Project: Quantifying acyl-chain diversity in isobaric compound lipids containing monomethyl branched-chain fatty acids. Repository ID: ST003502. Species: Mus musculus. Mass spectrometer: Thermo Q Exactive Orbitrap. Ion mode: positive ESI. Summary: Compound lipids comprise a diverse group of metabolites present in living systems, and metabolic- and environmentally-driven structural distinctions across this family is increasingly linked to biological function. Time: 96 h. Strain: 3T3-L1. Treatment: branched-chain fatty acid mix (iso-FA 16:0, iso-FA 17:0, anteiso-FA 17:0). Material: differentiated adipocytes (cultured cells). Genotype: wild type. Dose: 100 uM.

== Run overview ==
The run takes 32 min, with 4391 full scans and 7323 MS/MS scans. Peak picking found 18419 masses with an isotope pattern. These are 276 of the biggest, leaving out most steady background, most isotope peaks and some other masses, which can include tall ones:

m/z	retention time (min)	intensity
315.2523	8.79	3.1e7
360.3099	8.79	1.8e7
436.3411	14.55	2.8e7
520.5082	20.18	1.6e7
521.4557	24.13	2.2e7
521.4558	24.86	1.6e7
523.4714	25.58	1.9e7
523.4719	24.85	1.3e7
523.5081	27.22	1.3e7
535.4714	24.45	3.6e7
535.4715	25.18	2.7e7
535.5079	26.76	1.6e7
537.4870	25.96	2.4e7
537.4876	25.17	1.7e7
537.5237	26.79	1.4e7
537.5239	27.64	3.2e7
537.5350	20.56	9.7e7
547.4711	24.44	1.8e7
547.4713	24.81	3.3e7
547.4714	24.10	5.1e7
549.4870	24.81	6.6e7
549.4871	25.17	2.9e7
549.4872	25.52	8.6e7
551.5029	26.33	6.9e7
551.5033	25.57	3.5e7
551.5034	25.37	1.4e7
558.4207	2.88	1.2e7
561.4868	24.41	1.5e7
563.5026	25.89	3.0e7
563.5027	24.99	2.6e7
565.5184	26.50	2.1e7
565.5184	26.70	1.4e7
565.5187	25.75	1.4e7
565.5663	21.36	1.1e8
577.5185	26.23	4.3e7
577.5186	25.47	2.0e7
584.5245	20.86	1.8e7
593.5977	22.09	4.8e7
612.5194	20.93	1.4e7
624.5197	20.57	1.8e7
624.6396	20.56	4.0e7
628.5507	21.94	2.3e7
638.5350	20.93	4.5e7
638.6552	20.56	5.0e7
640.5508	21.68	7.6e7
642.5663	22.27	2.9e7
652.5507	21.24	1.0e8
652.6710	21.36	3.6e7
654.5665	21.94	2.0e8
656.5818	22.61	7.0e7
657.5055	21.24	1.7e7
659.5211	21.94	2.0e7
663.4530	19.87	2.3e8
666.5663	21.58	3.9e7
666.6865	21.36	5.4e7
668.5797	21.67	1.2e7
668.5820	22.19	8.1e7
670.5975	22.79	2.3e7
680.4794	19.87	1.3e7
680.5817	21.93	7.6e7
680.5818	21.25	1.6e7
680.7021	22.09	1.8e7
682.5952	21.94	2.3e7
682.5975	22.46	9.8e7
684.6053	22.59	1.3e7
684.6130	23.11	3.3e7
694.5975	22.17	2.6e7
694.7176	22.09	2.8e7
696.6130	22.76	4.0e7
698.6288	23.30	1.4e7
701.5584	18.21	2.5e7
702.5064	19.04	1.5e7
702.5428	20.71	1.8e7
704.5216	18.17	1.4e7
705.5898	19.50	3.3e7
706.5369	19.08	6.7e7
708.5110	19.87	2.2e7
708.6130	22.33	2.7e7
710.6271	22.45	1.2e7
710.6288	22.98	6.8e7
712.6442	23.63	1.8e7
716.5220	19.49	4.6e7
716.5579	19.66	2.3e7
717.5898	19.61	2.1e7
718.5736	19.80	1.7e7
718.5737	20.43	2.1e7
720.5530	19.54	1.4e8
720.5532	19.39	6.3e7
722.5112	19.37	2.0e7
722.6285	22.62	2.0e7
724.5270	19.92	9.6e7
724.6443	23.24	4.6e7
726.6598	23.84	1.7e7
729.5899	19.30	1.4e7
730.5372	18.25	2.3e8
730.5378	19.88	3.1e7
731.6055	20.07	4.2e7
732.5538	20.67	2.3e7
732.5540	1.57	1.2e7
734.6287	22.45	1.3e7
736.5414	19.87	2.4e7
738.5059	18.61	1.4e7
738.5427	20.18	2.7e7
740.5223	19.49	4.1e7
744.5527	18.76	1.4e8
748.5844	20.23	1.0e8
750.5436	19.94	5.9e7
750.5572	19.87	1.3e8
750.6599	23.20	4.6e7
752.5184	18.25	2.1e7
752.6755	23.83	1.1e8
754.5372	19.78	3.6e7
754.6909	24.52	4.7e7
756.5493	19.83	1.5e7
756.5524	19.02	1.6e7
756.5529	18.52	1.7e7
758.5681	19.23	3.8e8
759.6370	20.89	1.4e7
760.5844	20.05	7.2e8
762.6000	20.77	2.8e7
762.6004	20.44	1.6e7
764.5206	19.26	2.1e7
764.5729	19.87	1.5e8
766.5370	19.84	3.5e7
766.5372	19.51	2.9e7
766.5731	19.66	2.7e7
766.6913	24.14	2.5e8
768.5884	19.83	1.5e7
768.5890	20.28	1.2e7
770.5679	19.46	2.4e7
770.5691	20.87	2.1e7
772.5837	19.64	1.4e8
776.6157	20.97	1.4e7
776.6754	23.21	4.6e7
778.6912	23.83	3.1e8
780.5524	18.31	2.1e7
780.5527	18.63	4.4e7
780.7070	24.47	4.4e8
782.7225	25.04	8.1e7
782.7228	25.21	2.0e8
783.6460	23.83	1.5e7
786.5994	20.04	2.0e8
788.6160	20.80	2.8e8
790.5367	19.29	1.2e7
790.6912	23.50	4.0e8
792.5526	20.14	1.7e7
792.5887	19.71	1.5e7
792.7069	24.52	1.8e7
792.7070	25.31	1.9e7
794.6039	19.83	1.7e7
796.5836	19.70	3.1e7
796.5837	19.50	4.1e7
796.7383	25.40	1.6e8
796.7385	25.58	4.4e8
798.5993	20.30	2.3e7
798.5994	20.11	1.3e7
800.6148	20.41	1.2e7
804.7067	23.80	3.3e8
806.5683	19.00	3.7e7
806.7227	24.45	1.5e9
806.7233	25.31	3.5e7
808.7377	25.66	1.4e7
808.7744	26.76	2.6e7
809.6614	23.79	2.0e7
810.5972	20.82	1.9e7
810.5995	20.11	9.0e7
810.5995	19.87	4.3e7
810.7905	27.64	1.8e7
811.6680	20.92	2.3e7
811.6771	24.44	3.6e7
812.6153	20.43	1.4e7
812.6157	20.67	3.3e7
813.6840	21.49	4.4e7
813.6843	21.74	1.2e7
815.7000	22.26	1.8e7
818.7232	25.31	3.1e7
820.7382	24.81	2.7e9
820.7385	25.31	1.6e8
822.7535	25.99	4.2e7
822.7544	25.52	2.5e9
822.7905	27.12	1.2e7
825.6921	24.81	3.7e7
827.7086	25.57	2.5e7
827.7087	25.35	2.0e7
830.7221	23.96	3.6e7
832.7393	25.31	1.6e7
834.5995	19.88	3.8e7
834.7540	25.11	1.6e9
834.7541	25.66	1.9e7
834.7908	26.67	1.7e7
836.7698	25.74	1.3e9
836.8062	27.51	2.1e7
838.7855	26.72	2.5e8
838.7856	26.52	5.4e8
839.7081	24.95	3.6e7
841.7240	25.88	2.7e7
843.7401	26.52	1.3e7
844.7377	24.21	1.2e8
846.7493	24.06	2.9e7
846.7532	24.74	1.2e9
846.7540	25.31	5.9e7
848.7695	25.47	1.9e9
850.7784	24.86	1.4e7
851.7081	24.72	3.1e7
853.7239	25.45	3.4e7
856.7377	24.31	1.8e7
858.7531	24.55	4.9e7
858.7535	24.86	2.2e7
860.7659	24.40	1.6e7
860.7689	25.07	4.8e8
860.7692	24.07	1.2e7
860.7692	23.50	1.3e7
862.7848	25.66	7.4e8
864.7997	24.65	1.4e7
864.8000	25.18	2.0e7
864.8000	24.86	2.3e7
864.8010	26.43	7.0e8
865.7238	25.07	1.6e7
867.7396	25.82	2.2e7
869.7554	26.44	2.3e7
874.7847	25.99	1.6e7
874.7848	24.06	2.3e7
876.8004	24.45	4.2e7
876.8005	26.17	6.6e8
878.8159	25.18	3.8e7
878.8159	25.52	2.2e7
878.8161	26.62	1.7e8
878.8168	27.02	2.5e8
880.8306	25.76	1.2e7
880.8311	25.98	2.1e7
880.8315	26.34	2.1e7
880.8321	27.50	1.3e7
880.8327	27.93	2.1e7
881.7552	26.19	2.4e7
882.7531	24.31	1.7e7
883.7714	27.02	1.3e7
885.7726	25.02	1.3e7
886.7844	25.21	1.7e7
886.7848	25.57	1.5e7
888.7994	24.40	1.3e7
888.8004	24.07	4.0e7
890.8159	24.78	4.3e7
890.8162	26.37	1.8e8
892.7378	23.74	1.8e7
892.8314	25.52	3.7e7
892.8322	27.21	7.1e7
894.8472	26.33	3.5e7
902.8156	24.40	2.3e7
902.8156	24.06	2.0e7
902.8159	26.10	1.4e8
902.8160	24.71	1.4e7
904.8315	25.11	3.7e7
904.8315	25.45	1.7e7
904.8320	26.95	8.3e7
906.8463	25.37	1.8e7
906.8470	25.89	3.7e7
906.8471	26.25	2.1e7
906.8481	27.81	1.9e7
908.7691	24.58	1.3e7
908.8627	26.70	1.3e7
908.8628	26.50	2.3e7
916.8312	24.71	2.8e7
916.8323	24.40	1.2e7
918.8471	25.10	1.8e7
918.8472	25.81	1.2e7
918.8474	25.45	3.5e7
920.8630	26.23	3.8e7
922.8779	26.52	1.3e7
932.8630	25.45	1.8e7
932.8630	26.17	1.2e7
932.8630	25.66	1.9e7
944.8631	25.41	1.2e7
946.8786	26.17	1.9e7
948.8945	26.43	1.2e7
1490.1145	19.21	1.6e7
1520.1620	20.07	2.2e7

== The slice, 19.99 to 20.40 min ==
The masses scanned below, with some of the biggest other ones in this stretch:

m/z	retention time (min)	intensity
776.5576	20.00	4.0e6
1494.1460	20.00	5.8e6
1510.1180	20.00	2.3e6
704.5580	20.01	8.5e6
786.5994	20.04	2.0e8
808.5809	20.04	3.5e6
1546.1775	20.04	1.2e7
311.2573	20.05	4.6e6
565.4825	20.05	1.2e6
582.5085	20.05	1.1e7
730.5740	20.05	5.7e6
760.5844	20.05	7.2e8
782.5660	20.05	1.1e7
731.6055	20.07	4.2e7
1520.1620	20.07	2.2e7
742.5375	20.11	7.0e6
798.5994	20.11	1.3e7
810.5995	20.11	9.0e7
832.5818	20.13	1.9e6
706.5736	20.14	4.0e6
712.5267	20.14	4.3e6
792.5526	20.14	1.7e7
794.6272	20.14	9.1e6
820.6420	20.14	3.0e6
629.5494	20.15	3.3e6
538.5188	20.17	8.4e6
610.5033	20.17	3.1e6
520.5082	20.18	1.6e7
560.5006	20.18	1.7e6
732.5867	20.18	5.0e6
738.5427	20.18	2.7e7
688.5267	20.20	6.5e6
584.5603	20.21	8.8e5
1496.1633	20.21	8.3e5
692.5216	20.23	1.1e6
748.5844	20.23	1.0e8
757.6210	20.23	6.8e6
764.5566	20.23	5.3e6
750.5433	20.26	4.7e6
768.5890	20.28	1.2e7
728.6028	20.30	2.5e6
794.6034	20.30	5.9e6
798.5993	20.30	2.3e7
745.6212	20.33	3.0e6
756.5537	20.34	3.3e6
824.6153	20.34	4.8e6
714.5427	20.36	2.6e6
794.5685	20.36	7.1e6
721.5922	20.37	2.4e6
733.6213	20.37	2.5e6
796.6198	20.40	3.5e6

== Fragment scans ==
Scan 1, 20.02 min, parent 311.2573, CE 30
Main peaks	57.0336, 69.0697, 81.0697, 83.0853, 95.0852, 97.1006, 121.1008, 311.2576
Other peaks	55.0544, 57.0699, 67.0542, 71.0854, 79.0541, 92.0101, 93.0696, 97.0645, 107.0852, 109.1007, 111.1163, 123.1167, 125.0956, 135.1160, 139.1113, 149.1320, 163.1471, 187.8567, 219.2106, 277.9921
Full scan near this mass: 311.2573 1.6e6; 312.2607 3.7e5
The ion is C19H35O3+. Class: Glycerolipids. May be an in-source fragment.
Annotated peaks:
  311.2576 C19H35O3+ (precursor)
  219.2106 C16H27+
  163.1471 C12H19+
  149.1320 C11H17+
  139.1113 C9H15O+
  135.1160 C10H15+
  125.0956 C8H13O+
  123.1167 C9H15+
  121.1008 C9H13+
  111.1163 C8H15+
  109.1007 C8H13+
  107.0852 C8H11+
  97.1006 C7H13+
  97.0645 C6H9O+
  95.0852 C7H11+
  93.0696 C7H9+
  83.0853 C6H11+
  81.0697 C6H9+
  79.0541 C6H7+
  71.0854 C5H11+
  69.0697 C5H9+
  67.0542 C5H7+
  57.0699 C4H9+
  57.0336 C3H5O+
  55.0544 C4H7+

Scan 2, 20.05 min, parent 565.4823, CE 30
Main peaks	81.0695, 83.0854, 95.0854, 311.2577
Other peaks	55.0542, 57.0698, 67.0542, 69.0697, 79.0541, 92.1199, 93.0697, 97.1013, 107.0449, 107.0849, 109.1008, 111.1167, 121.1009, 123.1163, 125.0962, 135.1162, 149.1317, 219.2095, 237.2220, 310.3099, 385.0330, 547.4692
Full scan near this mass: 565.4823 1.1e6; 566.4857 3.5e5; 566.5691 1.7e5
The ion is C35H65O5+. Class: Glycerolipids.
Annotated peaks:
  547.4692 C35H63O4+
  311.2577 C19H35O3+
  219.2095 C16H27+
  149.1317 C11H17+
  135.1162 C10H15+
  125.0962 C8H13O+
  123.1163 C9H15+
  121.1009 C9H13+
  111.1167 C8H15+
  109.1008 C8H13+
  107.0849 C8H11+
  97.1013 C7H13+
  95.0854 C7H11+
  93.0697 C7H9+
  83.0854 C6H11+
  81.0695 C6H9+
  79.0541 C6H7+
  69.0697 C5H9+
  67.0542 C5H7+
  57.0698 C4H9+
  55.0542 C4H7+

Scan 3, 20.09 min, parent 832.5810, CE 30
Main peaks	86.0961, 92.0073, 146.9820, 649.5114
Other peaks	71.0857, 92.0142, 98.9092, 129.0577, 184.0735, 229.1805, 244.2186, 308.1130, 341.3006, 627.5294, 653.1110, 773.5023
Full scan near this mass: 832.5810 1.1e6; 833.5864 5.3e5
C46H84NNaO8P+; most likely C46H84NO8P as [M+Na]+. No structure assigned. Class: Glycerophospholipids.
Annotated peaks:
  627.5294 C39H72NaO4+
  146.9820 C2H5NaO4P+
  129.0577 C9H7N+•
  86.0961 C5H12N+
  71.0857 C5H11+

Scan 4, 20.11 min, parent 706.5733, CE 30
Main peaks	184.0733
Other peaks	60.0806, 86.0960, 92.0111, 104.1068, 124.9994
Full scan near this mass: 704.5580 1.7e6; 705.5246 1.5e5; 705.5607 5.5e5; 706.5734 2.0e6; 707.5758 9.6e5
ether phosphatidylcholine; PC O-31:0; C39H80NO7P; [M+H]+. Only the total of carbons and double bonds is known.
Annotated peaks:
  184.0733 C5H15NO4P+
  86.0960 C5H12N+

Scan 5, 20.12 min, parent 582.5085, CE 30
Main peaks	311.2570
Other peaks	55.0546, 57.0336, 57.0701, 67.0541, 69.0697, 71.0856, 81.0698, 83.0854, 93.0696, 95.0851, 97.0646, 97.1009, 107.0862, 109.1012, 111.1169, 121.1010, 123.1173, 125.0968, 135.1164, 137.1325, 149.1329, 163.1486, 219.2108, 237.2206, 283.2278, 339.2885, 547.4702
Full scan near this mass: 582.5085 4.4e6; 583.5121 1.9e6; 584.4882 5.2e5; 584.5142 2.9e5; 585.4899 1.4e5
Fragments are those of a diacylglycerol. Mass fits DG 16:1_16:1, C35H64O5, as [M+NH4]+.
Annotated peaks:
  547.4702 C35H63O4+
  311.2570 C19H35O3+
  237.2206 C16H29O+
  135.1164 C10H15+
  121.1010 C9H13+
  111.1169 C8H15+
  109.1012 C8H13+
  107.0862 C8H11+
  97.1009 C7H13+
  95.0851 C7H11+
  93.0696 C7H9+
  83.0854 C6H11+
  81.0698 C6H9+
  69.0697 C5H9+
  67.0541 C5H7+

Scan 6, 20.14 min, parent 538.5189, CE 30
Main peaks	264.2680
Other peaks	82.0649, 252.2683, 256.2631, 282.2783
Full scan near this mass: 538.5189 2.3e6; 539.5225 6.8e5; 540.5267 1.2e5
Cer 18:1;O2/16:0, C34H67NO3, [M+H]+; ceramide by its class-specific fragments. Double-bond positions are not determined.
Annotated peaks:
  282.2783 C18H36NO+
  264.2680 C18H34N+
  252.2683 C17H34N+

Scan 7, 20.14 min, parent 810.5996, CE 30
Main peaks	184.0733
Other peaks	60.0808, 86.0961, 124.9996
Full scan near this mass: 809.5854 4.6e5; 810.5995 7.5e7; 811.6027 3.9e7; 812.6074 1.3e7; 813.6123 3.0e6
Elutes with scan 3, and the two masses fit one molecule, C46H84NO8P, as [M+Na]+ there and [M+H]+ here. So this ion is probably C46H85NO8P+.
Annotated peaks:
  184.0733 C5H15NO4P+
  86.0961 C5H12N+

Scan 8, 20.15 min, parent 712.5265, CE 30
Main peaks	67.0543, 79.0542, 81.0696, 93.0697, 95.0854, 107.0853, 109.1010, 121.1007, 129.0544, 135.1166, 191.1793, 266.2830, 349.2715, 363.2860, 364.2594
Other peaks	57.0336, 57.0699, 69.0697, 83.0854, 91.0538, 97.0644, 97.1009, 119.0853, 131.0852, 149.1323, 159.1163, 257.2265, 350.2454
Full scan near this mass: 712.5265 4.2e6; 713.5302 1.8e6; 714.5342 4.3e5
The ion is C40H75NO7P+. Class: Glycerophospholipids.
Annotated peaks:
  364.2594 C18H39NO4P+
  350.2454 C17H37NO4P+
  349.2715 C22H37O3+
  266.2830 C18H36N+
  257.2265 C19H29+
  191.1793 C14H23+
  159.1163 C12H15+
  149.1323 C11H17+
  135.1166 C10H15+
  131.0852 C10H11+
  129.0544 C6H9O3+
  121.1007 C9H13+
  119.0853 C9H11+
  109.1010 C8H13+
  107.0853 C8H11+
  97.1009 C7H13+
  97.0644 C6H9O+
  95.0854 C7H11+
  93.0697 C7H9+
  91.0538 C7H7+
  83.0854 C6H11+
  81.0696 C6H9+
  79.0542 C6H7+
  69.0697 C5H9+
  67.0543 C5H7+
  57.0699 C4H9+
  57.0336 C3H5O+

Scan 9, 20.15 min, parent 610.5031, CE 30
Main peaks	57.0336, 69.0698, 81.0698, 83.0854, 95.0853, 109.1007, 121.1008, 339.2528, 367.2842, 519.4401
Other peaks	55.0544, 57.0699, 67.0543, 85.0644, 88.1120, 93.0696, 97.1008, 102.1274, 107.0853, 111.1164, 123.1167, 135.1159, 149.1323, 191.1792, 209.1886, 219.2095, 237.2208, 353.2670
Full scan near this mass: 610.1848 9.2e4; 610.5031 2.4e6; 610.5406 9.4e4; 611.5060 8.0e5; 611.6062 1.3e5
The ion is C36H68NO6+. Class: Glycerolipids.
Annotated peaks:
  519.4401 C33H59O4+
  367.2842 C22H39O4+
  353.2670 C21H37O4+
  339.2528 C20H35O4+
  237.2208 C16H29O+
  219.2095 C16H27+
  209.1886 C14H25O+
  191.1792 C14H23+
  149.1323 C11H17+
  135.1159 C10H15+
  123.1167 C9H15+
  121.1008 C9H13+
  111.1164 C8H15+
  109.1007 C8H13+
  107.0853 C8H11+
  97.1008 C7H13+
  95.0853 C7H11+
  93.0696 C7H9+
  85.0644 C5H9O+
  83.0854 C6H11+
  81.0698 C6H9+
  69.0698 C5H9+
  67.0543 C5H7+
  57.0699 C4H9+
  57.0336 C3H5O+
  55.0544 C4H7+

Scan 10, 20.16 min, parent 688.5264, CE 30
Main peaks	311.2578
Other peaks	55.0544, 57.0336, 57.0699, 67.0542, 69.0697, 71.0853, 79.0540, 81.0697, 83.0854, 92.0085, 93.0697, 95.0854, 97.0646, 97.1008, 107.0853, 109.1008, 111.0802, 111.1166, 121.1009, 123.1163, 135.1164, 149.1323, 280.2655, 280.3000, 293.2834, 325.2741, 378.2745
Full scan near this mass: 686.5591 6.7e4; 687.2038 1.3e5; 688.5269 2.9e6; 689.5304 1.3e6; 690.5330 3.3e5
C38H75NO7P+; most likely C38H74NO7P as [M+H]+. No structure assigned. Class: Glycerophospholipids.
Annotated peaks:
  378.2745 C19H41NO4P+
  325.2741 C20H37O3+
  311.2578 C19H35O3+
  293.2834 C20H37O+
  280.3000 C19H38N+
  149.1323 C11H17+
  135.1164 C10H15+
  123.1163 C9H15+
  121.1009 C9H13+
  111.1166 C8H15+
  109.1008 C8H13+
  107.0853 C8H11+
  97.1008 C7H13+
  97.0646 C6H9O+
  95.0854 C7H11+
  93.0697 C7H9+
  83.0854 C6H11+
  81.0697 C6H9+
  79.0540 C6H7+
  71.0853 C5H11+
  69.0697 C5H9+
  67.0542 C5H7+
  57.0699 C4H9+
  57.0336 C3H5O+
  55.0544 C4H7+

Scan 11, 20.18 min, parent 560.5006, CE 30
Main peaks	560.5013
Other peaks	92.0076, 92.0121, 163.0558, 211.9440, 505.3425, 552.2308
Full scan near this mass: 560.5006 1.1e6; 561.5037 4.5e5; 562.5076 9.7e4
Comes out with scan 6, and the two masses fit one molecule, C34H67NO3, as [M+H]+ there and [M+Na]+ here. So this ion is probably C34H67NNaO3+.

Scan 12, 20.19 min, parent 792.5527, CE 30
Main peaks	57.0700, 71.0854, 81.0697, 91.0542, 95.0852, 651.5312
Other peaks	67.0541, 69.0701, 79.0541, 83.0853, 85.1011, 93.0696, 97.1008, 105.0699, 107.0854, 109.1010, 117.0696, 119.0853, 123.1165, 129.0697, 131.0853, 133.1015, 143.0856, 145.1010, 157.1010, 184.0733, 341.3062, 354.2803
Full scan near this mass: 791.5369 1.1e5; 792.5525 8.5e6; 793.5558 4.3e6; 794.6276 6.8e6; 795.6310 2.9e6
The ion is C45H79NO8P+. Class: Glycerophospholipids.
Annotated peaks:
  184.0733 C5H15NO4P+
  157.1010 C12H13+
  145.1010 C11H13+
  143.0856 C11H11+
  133.1015 C10H13+
  131.0853 C10H11+
  129.0697 C10H9+
  123.1165 C9H15+
  119.0853 C9H11+
  117.0696 C9H9+
  109.1010 C8H13+
  107.0854 C8H11+
  105.0699 C8H9+
  97.1008 C7H13+
  95.0852 C7H11+
  93.0696 C7H9+
  91.0542 C7H7+
  85.1011 C6H13+
  83.0853 C6H11+
  81.0697 C6H9+
  79.0541 C6H7+
  71.0854 C5H11+
  69.0701 C5H9+
  67.0541 C5H7+
  57.0700 C4H9+

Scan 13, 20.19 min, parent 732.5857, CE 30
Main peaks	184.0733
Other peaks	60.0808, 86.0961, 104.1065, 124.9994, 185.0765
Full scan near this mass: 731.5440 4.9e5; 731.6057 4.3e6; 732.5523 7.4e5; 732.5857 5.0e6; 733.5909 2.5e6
C41H83NO7P+; most likely C41H82NO7P as [M+H]+. No structure assigned. Class: Glycerophospholipids.
Annotated peaks:
  184.0733 C5H15NO4P+
  86.0961 C5H12N+

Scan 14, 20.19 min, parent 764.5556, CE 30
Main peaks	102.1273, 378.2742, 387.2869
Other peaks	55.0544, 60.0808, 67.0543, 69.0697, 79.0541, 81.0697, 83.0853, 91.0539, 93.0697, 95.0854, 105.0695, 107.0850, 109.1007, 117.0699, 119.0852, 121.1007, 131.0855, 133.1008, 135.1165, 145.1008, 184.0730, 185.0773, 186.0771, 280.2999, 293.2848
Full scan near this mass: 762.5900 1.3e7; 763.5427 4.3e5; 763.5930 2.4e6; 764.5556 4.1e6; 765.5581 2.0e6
The ion is C42H80NNaO7P+. Another ion of the same compound would help confirm this.
Annotated peaks:
  280.2999 C19H38N+
  185.0773 C7H14NaO4+
  145.1008 C11H13+
  135.1165 C10H15+
  133.1008 C10H13+
  131.0855 C10H11+
  121.1007 C9H13+
  119.0852 C9H11+
  117.0699 C9H9+
  109.1007 C8H13+
  107.0850 C8H11+
  105.0695 C8H9+
  102.1273 C6H16N+
  95.0854 C7H11+
  93.0697 C7H9+
  91.0539 C7H7+
  83.0853 C6H11+
  81.0697 C6H9+
  79.0541 C6H7+
  69.0697 C5H9+
  67.0543 C5H7+
  60.0808 C3H10N+
  55.0544 C4H7+

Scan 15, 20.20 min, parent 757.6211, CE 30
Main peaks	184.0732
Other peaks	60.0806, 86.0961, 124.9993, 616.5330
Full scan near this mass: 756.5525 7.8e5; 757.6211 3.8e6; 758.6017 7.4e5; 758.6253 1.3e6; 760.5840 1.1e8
Lipid: SM 38:2;O2 (C43H85N2O6P, [M+H]+).
Annotated peaks:
  184.0732 C5H15NO4P+
  86.0961 C5H12N+

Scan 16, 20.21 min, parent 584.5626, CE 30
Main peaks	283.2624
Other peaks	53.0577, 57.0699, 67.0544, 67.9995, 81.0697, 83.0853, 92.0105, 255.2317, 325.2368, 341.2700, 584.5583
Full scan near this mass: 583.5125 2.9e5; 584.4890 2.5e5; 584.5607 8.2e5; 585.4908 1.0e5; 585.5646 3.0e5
Tentative composition C36H74NO4+. This scan alone may not settle the call.
Annotated peaks:
  584.5583 C36H74NO4+ (precursor)
  283.2624 C18H35O2+

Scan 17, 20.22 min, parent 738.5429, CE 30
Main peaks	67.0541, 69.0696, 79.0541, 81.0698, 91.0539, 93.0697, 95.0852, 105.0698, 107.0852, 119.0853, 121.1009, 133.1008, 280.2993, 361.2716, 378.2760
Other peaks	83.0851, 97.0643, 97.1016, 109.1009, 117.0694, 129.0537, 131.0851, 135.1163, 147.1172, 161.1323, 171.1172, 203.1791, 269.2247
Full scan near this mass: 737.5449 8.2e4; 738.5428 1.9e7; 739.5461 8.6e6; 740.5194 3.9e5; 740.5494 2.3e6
The ion is C42H77NO7P+. Class: Glycerophospholipids.
Annotated peaks:
  378.2760 C19H41NO4P+
  361.2716 C23H37O3+
  280.2993 C19H38N+
  269.2247 C20H29+
  203.1791 C15H23+
  171.1172 C13H15+
  161.1323 C12H17+
  147.1172 C11H15+
  135.1163 C10H15+
  133.1008 C10H13+
  131.0851 C10H11+
  129.0537 C6H9O3+
  121.1009 C9H13+
  119.0853 C9H11+
  117.0694 C9H9+
  109.1009 C8H13+
  107.0852 C8H11+
  105.0698 C8H9+
  97.1016 C7H13+
  97.0643 C6H9O+
  95.0852 C7H11+
  93.0697 C7H9+
  91.0539 C7H7+
  83.0851 C6H11+
  81.0698 C6H9+
  79.0541 C6H7+
  69.0696 C5H9+
  67.0541 C5H7+

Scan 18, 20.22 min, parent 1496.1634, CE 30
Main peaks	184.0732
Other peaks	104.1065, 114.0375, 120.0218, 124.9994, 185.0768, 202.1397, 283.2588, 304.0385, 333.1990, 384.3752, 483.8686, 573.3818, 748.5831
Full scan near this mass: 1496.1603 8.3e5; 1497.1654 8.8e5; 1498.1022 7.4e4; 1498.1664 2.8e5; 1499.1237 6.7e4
Tentatively the lipid PC 33:0 (C41H82NO8P, [2M+H]+). Another ion of the same compound would help confirm this.
Annotated peaks:
  184.0732 C5H15NO4P+
  124.9994 C2H6O4P+

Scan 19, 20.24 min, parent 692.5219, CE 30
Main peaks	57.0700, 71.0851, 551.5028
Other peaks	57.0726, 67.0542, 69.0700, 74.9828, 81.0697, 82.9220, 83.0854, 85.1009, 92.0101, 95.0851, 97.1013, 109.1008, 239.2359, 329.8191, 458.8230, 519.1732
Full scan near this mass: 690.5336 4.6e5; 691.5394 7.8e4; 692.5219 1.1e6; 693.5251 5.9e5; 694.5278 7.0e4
Fragments are those of a phosphatidylethanolamine. Mass fits PE 32:0, C37H74NO8P, as [M+H]+. Sum composition; the individual chains are not resolved.
Annotated peaks:
  551.5028 C35H67O4+
  239.2359 C16H31O+
  109.1008 C8H13+
  97.1013 C7H13+
  95.0851 C7H11+
  85.1009 C6H13+
  83.0854 C6H11+
  81.0697 C6H9+
  71.0851 C5H11+
  69.0700 C5H9+
  67.0542 C5H7+
  57.0700 C4H9+

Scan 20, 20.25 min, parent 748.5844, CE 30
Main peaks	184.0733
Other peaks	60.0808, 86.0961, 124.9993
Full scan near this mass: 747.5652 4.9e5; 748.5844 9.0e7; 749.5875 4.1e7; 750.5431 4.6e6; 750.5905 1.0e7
Comes out with scan 18, and the two masses fit one molecule, C41H82NO8P, as [2M+H]+ there and [M+H]+ here. The ion is then C41H83NO8P+.
Annotated peaks:
  184.0733 C5H15NO4P+
  86.0961 C5H12N+

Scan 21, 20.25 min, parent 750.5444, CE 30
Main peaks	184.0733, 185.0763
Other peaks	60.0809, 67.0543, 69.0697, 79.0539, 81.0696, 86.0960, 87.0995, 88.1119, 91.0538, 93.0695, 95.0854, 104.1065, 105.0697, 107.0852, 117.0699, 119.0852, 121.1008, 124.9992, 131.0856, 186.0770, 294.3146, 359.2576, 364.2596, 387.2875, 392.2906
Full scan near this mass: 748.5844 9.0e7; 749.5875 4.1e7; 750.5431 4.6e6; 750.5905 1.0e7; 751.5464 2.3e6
Tentative composition C43H77NO7P+. Class: Glycerophospholipids. The spectrum may be mixed.
Annotated peaks:
  184.0733 C5H15NO4P+
  124.9992 C2H6O4P+
  88.1119 C5H14N+
  86.0960 C5H12N+

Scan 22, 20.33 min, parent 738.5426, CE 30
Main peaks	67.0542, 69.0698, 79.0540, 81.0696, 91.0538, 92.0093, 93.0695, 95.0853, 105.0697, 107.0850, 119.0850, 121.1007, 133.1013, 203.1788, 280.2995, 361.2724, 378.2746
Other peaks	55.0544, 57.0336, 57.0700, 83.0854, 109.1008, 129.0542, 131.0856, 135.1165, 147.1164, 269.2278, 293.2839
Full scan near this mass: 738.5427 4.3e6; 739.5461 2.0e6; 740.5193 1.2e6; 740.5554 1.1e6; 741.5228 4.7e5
Tentative composition C42H77NO7P+.
Annotated peaks:
  378.2746 C19H41NO4P+
  361.2724 C23H37O3+
  293.2839 C20H37O+
  280.2995 C19H38N+
  203.1788 C15H23+
  147.1164 C11H15+
  135.1165 C10H15+
  133.1013 C10H13+
  131.0856 C10H11+
  129.0542 C6H9O3+
  121.1007 C9H13+
  119.0850 C9H11+
  109.1008 C8H13+
  107.0850 C8H11+
  105.0697 C8H9+
  95.0853 C7H11+
  93.0695 C7H9+
  91.0538 C7H7+
  83.0854 C6H11+
  81.0696 C6H9+
  79.0540 C6H7+
  69.0698 C5H9+
  67.0542 C5H7+
  57.0700 C4H9+
  57.0336 C3H5O+
  55.0544 C4H7+

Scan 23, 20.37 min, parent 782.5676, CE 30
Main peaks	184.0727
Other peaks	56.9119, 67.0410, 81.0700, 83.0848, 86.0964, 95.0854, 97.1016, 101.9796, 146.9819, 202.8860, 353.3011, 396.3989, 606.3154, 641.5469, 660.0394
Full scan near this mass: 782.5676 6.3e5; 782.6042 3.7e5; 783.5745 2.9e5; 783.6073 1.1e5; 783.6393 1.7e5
The ion is C42H82NNaO8P+. Class: Glycerophospholipids. This scan alone may not settle the call.
Annotated peaks:
  641.5469 C40H74NaO4+
  353.3011 C20H42NaO3+
  146.9819 C2H5NaO4P+
  97.1016 C7H13+
  95.0854 C7H11+
  86.0964 C5H12N+
  83.0848 C6H11+
  81.0700 C6H9+

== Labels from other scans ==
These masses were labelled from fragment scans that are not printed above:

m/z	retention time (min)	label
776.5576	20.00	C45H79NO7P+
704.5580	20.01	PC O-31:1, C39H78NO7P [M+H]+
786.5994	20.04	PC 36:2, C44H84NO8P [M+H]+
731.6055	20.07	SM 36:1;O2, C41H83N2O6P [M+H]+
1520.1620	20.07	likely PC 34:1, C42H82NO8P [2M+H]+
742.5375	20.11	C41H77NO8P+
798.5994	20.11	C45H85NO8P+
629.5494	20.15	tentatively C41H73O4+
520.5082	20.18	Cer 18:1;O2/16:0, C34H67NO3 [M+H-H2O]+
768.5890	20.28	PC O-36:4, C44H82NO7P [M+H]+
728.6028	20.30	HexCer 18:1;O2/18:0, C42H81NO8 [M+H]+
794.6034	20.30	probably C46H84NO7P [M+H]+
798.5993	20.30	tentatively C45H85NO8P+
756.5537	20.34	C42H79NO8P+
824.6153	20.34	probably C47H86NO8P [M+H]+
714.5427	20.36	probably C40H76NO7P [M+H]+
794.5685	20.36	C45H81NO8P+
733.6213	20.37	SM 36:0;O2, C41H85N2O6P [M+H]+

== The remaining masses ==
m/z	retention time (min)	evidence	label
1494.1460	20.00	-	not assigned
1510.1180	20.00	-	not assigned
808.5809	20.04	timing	probably [M+Na]+ of the molecule that gives 786.5994 (PC 36:2)
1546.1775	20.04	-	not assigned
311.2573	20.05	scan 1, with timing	C19H35O3+, probably an in-source fragment of the molecule that gives 582.5085 (DG 16:1_16:1)
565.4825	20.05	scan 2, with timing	probably [M+H]+ of the molecule that gives 582.5085 (DG 16:1_16:1)
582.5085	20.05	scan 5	DG 16:1_16:1, C35H64O5 [M+NH4]+
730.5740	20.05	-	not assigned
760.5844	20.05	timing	probably [M+H]+ of the molecule that gives 1520.1620 (likely PC 34:1)
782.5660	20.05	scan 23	probably C42H82NNaO8P+
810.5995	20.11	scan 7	probably C46H84NO8P [M+H]+
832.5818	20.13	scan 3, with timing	probably [M+Na]+ of the molecule that gives 810.5995 (C46H84NO8P)
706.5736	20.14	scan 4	PC O-31:0, C39H80NO7P [M+H]+
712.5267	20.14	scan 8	C40H75NO7P+
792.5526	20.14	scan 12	C45H79NO8P+
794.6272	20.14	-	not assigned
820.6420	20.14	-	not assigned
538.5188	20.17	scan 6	Cer 18:1;O2/16:0, C34H67NO3 [M+H]+
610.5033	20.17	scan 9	C36H68NO6+
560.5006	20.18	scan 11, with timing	probably [M+Na]+ of the molecule that gives 538.5188 (Cer 18:1;O2/16:0)
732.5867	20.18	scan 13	probably C41H82NO7P [M+H]+
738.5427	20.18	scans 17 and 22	C42H77NO7P+
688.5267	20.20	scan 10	probably C38H74NO7P [M+H]+
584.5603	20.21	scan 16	tentatively C36H74NO4+
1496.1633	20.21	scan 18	tentatively PC 33:0, C41H82NO8P [2M+H]+
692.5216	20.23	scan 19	PE 32:0, C37H74NO8P [M+H]+
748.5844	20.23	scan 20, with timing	probably [M+H]+ of the molecule that gives 1496.1633 (tentatively PC 33:0)
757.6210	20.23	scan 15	SM 38:2;O2, C43H85N2O6P [M+H]+
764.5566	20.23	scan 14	probably C42H80NNaO7P+
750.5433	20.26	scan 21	tentatively C43H77NO7P+ (the spectrum may be mixed)
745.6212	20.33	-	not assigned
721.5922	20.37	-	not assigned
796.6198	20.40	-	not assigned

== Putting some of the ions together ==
- At 20.04 min, 2 masses probably come from one molecule, PC 36:2 (C44H84NO8P): 786.5994 [M+H]+ and 808.5809 [M+Na]+.
- At 20.05 min, 3 masses probably come from one molecule, DG 16:1_16:1 (C35H64O5): 582.5085 [M+NH4]+, 565.4825 [M+H]+ and 311.2573 fragment.
- At 20.07 min, 2 masses probably come from one molecule, likely PC 34:1 (C42H82NO8P): 1520.1620 [2M+H]+ and 760.5844 [M+H]+.
- At 20.11 min, 2 masses probably come from one molecule, C46H84NO8P: 810.5995 [M+H]+ and 832.5818 [M+Na]+.
- At 20.17 min, 2 masses probably come from one molecule, Cer 18:1;O2/16:0 (C34H67NO3): 538.5188 [M+H]+ and 560.5006 [M+Na]+.
- At 20.21 min, 2 masses probably come from one molecule, tentatively PC 33:0 (C41H82NO8P): 1496.1633 [2M+H]+ and 748.5844 [M+H]+.